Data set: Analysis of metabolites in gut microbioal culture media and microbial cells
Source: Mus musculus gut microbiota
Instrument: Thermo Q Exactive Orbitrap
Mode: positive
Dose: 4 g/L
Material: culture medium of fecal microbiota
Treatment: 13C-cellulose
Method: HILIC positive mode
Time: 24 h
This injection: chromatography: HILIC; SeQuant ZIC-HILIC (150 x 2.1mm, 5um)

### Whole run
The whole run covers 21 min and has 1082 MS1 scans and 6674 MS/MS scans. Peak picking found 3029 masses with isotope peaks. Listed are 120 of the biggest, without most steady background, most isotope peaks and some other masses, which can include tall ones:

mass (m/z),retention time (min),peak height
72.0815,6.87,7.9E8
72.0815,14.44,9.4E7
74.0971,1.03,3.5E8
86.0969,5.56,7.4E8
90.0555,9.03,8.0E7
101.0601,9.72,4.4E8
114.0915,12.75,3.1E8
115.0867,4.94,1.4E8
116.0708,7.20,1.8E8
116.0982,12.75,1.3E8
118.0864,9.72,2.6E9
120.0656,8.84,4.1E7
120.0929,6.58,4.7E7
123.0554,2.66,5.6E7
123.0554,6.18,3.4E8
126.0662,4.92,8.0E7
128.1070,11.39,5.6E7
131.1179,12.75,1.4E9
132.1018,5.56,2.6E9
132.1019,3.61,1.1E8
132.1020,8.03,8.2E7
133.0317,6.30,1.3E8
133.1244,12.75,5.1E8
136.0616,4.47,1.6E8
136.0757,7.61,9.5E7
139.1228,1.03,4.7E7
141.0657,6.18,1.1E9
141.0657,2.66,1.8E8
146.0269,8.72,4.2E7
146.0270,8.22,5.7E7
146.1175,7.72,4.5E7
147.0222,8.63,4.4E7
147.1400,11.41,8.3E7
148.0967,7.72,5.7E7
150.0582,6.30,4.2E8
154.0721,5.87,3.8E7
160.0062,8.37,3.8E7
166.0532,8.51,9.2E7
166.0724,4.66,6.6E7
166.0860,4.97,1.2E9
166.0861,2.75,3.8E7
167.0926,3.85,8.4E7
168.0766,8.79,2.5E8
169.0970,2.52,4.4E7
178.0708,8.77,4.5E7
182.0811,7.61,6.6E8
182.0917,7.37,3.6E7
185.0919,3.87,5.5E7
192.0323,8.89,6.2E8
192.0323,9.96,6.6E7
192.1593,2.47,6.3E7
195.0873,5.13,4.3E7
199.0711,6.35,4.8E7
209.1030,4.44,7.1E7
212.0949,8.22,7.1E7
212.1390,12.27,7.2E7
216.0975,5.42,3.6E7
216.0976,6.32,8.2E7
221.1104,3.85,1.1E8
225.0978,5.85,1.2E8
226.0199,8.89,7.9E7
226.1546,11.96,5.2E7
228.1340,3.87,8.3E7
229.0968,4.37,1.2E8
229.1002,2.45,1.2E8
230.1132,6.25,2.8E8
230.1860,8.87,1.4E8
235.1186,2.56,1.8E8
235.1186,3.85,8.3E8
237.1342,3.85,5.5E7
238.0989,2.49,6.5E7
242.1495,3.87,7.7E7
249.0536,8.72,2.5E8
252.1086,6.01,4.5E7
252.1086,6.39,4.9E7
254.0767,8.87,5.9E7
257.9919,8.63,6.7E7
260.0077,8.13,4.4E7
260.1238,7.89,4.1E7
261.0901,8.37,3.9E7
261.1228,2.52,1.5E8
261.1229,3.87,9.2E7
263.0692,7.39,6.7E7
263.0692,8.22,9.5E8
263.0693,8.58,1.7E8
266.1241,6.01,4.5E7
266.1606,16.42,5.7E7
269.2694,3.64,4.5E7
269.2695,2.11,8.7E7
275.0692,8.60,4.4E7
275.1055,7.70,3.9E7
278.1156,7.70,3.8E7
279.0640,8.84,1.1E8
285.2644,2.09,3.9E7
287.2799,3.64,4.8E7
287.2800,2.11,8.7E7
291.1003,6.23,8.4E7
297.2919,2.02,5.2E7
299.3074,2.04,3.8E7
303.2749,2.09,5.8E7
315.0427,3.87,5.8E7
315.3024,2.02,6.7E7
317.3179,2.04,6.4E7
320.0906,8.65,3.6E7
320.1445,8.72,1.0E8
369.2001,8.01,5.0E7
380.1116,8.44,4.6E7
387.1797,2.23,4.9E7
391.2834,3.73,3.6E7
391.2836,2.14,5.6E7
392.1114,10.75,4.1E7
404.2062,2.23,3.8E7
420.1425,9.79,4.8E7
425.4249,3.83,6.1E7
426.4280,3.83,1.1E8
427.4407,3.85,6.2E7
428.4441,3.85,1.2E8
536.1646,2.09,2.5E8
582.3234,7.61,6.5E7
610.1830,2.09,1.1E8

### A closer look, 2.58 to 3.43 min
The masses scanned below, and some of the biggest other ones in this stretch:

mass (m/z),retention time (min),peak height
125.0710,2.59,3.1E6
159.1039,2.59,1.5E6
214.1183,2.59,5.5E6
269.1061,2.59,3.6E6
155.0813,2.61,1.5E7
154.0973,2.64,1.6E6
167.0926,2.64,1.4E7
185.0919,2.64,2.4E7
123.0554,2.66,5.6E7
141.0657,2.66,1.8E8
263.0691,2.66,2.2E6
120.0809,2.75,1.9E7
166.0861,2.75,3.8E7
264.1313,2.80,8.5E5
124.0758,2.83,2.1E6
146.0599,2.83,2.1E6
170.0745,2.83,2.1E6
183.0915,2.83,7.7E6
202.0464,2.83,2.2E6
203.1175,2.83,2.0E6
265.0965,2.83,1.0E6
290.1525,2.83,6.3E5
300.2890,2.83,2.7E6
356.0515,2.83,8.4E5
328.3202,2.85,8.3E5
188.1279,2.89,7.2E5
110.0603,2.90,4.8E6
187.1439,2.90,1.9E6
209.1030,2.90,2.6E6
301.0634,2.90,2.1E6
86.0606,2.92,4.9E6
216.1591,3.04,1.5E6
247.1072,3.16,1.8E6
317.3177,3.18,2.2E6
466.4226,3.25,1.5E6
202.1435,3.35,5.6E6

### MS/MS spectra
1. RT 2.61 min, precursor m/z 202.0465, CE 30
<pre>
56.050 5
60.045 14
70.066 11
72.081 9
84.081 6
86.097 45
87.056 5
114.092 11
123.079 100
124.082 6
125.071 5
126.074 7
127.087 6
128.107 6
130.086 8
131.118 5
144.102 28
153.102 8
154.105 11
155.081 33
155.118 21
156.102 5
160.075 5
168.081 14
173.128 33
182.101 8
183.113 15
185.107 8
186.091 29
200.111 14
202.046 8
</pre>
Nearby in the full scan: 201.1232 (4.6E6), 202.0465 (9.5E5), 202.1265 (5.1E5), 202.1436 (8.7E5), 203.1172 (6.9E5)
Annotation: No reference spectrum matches. No formula scored well. Fragments with one fitting formula: 60.045 C2H6NO+. The spectrum may be mixed.

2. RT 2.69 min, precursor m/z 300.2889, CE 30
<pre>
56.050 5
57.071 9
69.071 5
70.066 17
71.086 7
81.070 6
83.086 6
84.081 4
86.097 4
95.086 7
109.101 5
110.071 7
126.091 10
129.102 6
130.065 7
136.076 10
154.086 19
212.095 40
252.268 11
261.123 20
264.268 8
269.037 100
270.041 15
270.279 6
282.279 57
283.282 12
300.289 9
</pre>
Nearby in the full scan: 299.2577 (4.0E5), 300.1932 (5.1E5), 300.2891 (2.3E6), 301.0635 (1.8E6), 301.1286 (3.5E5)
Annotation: Ion C18H38NO2+, likely [M+H]+ of C18H37NO2; structure open. Much of the strong signal is not assigned to this ion. The spectrum may be mixed.

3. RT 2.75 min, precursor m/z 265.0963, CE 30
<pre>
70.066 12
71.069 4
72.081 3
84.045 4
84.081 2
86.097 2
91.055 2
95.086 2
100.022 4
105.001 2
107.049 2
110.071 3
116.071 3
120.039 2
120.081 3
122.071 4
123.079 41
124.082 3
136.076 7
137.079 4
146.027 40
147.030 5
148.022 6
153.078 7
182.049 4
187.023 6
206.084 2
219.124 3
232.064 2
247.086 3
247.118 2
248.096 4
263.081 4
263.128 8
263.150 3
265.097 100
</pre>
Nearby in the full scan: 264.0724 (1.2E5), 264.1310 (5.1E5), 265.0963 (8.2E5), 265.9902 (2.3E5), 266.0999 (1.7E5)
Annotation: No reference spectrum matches. Candidate ion formulas, none certain: C8H17N4O4S+, score 0.64. Top candidate: [M+H]+ of C8H16N4O4S. Assuming C8H17N4O4S+: peaks explained: 247.086 C8H15N4O3S+, 182.049 C5H12NO4S+, 153.078 C6H9N4O+, 146.027 C5H8NO2S+, 122.071 C6H8N3+, 116.071 C5H10NO2+, 110.071 C5H8N3+, 105.001 C3H5O2S+, 100.022 C4H6NS+, 86.097 C5H12N+, 84.081 C5H10N+, 84.045 C4H6NO+, 72.081 C4H10N+, 70.066 C4H8N+.

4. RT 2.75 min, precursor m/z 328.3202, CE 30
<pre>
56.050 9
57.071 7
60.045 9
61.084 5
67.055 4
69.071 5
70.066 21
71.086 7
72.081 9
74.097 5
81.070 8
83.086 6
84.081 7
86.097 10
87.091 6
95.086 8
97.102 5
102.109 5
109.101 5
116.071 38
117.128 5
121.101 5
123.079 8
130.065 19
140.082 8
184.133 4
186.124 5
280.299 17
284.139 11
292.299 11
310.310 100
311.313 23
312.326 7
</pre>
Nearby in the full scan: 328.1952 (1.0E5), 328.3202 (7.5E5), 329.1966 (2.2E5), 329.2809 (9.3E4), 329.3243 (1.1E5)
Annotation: Ion C20H42NO2+, likely [M+H]+ of C20H41NO2; structure open.
Assigned peaks: 310.310 = C20H40NO+ (loss of H2O) | 292.299 = C20H38N+ (loss of 2 H2O) | 280.299 = C19H38N+ (loss of CH4O2) | 121.101 = C9H13+ | 117.128 = C7H17O+ | 116.071 = C5H10NO2+ | 109.101 = C8H13+ | 97.102 = C7H13+ | 95.086 = C7H11+ | 86.097 = C5H12N+ | 84.081 = C5H10N+ | 83.086 = C6H11+ | 81.070 = C6H9+ | 74.097 = C4H12N+ | 72.081 = C4H10N+ | 71.086 = C5H11+ | 70.066 = C4H8N+ | 69.071 = C5H9+ | 67.055 = C5H7+ | 60.045 = C2H6NO+ | 57.071 = C4H9+ | 56.050 = C3H6N+

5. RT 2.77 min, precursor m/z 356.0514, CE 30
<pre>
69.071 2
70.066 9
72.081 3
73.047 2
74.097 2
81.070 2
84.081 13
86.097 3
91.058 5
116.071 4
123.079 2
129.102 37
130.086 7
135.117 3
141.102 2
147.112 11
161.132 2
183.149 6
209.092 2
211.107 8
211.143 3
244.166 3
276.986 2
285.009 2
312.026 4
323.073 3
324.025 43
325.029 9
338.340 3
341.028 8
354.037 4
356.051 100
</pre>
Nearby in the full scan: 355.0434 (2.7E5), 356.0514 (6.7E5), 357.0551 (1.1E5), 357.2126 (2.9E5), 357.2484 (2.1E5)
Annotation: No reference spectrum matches. Candidate ion formulas, none certain: C11H15N3NaO7S+, score 0.10. Neutral losses: CH4O to 324.025. Fragments with one fitting formula: 147.112 C6H15N2O2+, 135.117 C10H15+, 116.071 C5H10NO2+, 86.097 C5H12N+, 84.081 C5H10N+, 81.070 C6H9+, 72.081 C4H10N+, 70.066 C4H8N+. Often a marker: 84.081 (lysine or pipecolate immonium), 70.066 (proline immonium); isomers are possible.

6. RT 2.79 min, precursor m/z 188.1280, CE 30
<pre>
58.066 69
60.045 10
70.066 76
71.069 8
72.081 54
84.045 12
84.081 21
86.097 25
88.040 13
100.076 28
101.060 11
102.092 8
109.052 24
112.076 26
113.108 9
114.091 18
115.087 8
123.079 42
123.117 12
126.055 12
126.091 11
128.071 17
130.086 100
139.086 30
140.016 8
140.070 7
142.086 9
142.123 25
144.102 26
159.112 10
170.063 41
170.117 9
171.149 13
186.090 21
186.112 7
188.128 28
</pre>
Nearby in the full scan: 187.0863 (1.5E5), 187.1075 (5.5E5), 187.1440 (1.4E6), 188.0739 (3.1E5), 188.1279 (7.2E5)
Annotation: Ion C9H18NO3+, likely [M+H]+ of C9H17NO3; structure open. The spectrum may be mixed.
Assigned peaks: 188.128 = C9H18NO3+ precursor | 170.117 = C9H16NO2+ (loss of H2O) | 144.102 = C7H14NO2+ (loss of C2H4O) | 142.123 = C8H16NO+ (loss of CH2O2) | 142.086 = C7H12NO2+ (loss of C2H6O) | 140.070 = C7H10NO2+ | 130.086 = C6H12NO2+ (loss of C3H6O) | 128.071 = C6H10NO2+ (loss of C3H8O) | 126.091 = C7H12NO+ (loss of C2H6O2) | 126.055 = C6H8NO2+ | 114.091 = C6H12NO+ (loss of C3H6O2) | 112.076 = C6H10NO+ (loss of C3H8O2) | 109.052 = C6H7NO+• | 102.092 = C5H12NO+ (loss of C4H6O2) | 101.060 = C5H9O2+ (loss of C4H9NO) | 100.076 = C5H10NO+ (loss of C4H8O2) | 88.040 = C3H6NO2+ | 86.097 = C5H12N+ | 84.081 = C5H10N+ | 84.045 = C4H6NO+ | 72.081 = C4H10N+ | 70.066 = C4H8N+ | 60.045 = C2H6NO+ | 58.066 = C3H8N+

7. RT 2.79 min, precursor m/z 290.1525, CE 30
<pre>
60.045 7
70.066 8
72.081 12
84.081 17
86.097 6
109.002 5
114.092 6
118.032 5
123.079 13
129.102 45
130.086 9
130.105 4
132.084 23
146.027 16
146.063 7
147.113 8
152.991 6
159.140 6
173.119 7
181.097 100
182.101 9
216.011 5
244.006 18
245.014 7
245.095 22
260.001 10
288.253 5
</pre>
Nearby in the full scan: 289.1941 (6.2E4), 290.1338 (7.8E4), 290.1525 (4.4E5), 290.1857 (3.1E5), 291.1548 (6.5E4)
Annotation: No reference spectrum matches. Candidate ion formulas, none certain: C12H24N3O3S+, score 0.23. Fragments with one fitting formula: 147.113 C6H15N2O2+, 86.097 C5H12N+, 84.081 C5H10N+, 72.081 C4H10N+, 70.066 C4H8N+, 60.045 C2H6NO+. Often a marker: 84.081 (lysine or pipecolate immonium); isomers are possible. The spectrum may be mixed.

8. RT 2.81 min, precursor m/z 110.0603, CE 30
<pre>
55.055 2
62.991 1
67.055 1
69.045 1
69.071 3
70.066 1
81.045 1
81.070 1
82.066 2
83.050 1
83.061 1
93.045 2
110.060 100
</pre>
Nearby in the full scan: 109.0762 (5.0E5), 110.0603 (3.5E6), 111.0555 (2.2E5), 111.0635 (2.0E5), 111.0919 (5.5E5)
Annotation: Ion C6H8NO+, likely [M+H]+ of C6H7NO; structure open.

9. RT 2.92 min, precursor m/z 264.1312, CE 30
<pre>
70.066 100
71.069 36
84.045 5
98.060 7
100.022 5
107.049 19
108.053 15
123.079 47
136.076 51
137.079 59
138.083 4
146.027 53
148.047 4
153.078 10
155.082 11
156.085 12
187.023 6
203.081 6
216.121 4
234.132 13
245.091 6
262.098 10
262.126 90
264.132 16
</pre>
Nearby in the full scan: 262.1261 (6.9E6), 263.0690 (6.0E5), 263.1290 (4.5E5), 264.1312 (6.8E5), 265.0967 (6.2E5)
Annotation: Ion C11H19N3NaO3+, likely [M+Na]+ of C11H19N3O3; structure open. Class: Carboxylic acids and derivatives. Another ion of the same compound would help confirm this.
Assigned peaks: 264.132 = C11H19N3NaO3+ precursor | 155.082 = C7H11N2O2+ | 153.078 = C8H11NO2+• | 136.076 = C8H10NO+ | 108.053 = C3H7N3Na+ | 107.049 = C7H7O+ | 98.060 = C5H8NO+ | 84.045 = C4H6NO+ | 70.066 = C4H8N+

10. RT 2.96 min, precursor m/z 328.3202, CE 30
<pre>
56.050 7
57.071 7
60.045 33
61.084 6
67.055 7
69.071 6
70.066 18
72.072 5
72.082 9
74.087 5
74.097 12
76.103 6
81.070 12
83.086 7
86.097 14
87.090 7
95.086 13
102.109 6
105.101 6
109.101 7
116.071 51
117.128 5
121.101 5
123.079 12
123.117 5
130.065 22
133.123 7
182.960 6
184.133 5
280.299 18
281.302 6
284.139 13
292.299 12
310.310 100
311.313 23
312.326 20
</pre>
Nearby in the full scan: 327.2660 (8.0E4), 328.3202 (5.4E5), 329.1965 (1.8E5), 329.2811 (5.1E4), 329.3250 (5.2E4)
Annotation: Ion C20H42NO2+, likely [M+H]+ of C20H41NO2; structure open.
Assigned peaks: 310.310 = C20H40NO+ (loss of H2O) | 292.299 = C20H38N+ (loss of 2 H2O) | 280.299 = C19H38N+ (loss of CH4O2) | 133.123 = C7H17O2+ | 123.117 = C9H15+ | 121.101 = C9H13+ | 117.128 = C7H17O+ | 116.071 = C5H10NO2+ | 109.101 = C8H13+ | 95.086 = C7H11+ | 86.097 = C5H12N+ | 83.086 = C6H11+ | 81.070 = C6H9+ | 74.097 = C4H12N+ | 72.082 = C4H10N+ | 70.066 = C4H8N+ | 69.071 = C5H9+ | 67.055 = C5H7+ | 60.045 = C2H6NO+ | 57.071 = C4H9+ | 56.050 = C3H6N+

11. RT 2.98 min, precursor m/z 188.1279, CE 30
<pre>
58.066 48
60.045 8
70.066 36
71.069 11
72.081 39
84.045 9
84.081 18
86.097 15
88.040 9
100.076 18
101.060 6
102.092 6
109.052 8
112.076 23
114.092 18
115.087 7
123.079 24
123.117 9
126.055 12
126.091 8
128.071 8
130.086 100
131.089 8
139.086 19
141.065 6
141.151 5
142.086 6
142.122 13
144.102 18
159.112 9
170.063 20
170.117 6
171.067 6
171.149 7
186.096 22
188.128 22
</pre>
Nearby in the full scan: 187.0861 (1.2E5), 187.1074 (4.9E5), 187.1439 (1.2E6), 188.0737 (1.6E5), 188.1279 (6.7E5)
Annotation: Ion formula C9H18NO3+; adduct and structure open.
Assigned peaks: 188.128 = C9H18NO3+ precursor | 170.117 = C9H16NO2+ (loss of H2O) | 144.102 = C7H14NO2+ (loss of C2H4O) | 142.122 = C8H16NO+ (loss of CH2O2) | 142.086 = C7H12NO2+ (loss of C2H6O) | 130.086 = C6H12NO2+ (loss of C3H6O) | 128.071 = C6H10NO2+ (loss of C3H8O) | 126.091 = C7H12NO+ (loss of C2H6O2) | 126.055 = C6H8NO2+ | 114.092 = C6H12NO+ (loss of C3H6O2) | 112.076 = C6H10NO+ (loss of C3H8O2) | 102.092 = C5H12NO+ (loss of C4H6O2) | 101.060 = C5H9O2+ (loss of C4H9NO) | 100.076 = C5H10NO+ (loss of C4H8O2) | 88.040 = C3H6NO2+ | 86.097 = C5H12N+ | 84.081 = C5H10N+ | 84.045 = C4H6NO+ | 72.081 = C4H10N+ | 70.066 = C4H8N+ | 60.045 = C2H6NO+ | 58.066 = C3H8N+

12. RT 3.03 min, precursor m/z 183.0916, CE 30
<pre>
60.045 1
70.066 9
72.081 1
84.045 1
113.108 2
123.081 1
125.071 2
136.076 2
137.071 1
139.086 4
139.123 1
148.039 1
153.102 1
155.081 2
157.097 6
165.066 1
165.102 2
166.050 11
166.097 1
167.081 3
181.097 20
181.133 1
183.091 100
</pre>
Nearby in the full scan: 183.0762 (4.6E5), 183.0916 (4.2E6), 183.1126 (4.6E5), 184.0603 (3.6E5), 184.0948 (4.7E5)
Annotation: Ion formula probably C12H11N2+. The call may need more than this one scan.

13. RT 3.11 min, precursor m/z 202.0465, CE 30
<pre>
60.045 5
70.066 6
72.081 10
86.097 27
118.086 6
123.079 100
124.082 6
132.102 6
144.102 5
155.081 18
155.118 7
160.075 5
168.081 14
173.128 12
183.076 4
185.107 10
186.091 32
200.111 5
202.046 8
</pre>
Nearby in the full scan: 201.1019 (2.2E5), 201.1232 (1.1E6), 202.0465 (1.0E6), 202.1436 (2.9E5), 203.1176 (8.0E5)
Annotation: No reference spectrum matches. No formula scored well. Fragments with one fitting formula: 118.086 C5H12NO2+.

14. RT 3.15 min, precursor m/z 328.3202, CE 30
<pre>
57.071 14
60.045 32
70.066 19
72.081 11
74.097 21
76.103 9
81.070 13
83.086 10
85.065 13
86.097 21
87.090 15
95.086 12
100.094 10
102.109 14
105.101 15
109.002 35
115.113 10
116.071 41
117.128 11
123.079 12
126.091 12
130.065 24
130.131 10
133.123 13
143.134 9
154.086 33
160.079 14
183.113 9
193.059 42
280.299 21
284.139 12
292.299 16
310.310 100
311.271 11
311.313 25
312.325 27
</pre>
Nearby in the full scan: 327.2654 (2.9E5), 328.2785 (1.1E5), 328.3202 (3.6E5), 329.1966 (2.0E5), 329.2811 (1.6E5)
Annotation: Ion formula probably C20H42NO2+.
Assigned peaks: 310.310 = C20H40NO+ (loss of H2O) | 292.299 = C20H38N+ (loss of 2 H2O) | 280.299 = C19H38N+ (loss of CH4O2) | 133.123 = C7H17O2+ | 126.091 = C7H12NO+ | 117.128 = C7H17O+ | 116.071 = C5H10NO2+ | 115.113 = C7H15O+ | 95.086 = C7H11+ | 86.097 = C5H12N+ | 85.065 = C5H9O+ | 83.086 = C6H11+ | 81.070 = C6H9+ | 74.097 = C4H12N+ | 72.081 = C4H10N+ | 70.066 = C4H8N+ | 60.045 = C2H6NO+ | 57.071 = C4H9+

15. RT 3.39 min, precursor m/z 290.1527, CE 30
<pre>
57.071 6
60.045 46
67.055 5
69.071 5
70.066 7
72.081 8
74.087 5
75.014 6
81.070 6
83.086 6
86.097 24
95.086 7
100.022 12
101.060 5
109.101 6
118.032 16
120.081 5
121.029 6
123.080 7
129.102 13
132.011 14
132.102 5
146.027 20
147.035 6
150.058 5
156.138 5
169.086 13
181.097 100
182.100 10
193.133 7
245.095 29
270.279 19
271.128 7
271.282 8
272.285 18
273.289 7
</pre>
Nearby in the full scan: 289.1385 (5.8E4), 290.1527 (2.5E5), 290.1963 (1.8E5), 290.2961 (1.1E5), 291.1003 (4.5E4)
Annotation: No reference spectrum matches. Candidate ion formulas, none certain: C12H24N3O3S+, score 0.24. Fragments with one fitting formula: 120.081 C8H10N+, 109.101 C8H13+, 95.086 C7H11+, 86.097 C5H12N+, 83.086 C6H11+, 81.070 C6H9+, 72.081 C4H10N+, 70.066 C4H8N+, 69.071 C5H9+, 67.055 C5H7+, 60.045 C2H6NO+, 57.071 C4H9+. Often a marker: 86.097 (leucine or isoleucine immonium); isomers are possible. The spectrum may be mixed.

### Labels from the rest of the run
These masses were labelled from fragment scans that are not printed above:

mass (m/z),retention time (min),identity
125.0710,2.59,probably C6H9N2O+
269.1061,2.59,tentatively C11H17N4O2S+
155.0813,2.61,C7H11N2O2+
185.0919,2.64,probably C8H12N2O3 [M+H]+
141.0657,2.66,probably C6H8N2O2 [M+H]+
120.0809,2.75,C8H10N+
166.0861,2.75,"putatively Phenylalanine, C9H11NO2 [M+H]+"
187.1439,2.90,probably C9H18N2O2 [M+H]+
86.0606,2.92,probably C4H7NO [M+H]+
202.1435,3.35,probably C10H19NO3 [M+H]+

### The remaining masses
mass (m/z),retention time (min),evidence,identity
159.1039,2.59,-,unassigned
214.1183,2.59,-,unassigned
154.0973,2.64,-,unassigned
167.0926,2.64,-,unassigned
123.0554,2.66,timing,probably [M+H-H2O]+ of the molecule that gives 141.0657 (C6H8N2O2)
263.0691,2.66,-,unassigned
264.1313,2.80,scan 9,probably C11H19N3O3 [M+Na]+
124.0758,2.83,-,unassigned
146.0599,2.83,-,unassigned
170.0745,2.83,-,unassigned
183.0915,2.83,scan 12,tentatively C12H11N2+
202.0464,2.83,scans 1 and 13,unassigned
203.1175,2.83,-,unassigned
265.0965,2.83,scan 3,unassigned
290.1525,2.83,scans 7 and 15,unassigned
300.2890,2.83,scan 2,probably C18H37NO2 [M+H]+ (the spectrum may be mixed)
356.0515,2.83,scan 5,unassigned
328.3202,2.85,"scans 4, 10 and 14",probably C20H41NO2 [M+H]+
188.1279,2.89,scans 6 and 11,probably C9H17NO3 [M+H]+ (the spectrum may be mixed)
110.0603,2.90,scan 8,probably C6H7NO [M+H]+
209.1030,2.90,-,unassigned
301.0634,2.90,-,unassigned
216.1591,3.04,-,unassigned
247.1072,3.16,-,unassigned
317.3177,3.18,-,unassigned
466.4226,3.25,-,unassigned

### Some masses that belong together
- At 2.66 min, 2 masses probably come from one molecule, C6H8N2O2: 141.0657 [M+H]+ and 123.0554 [M+H-H2O]+.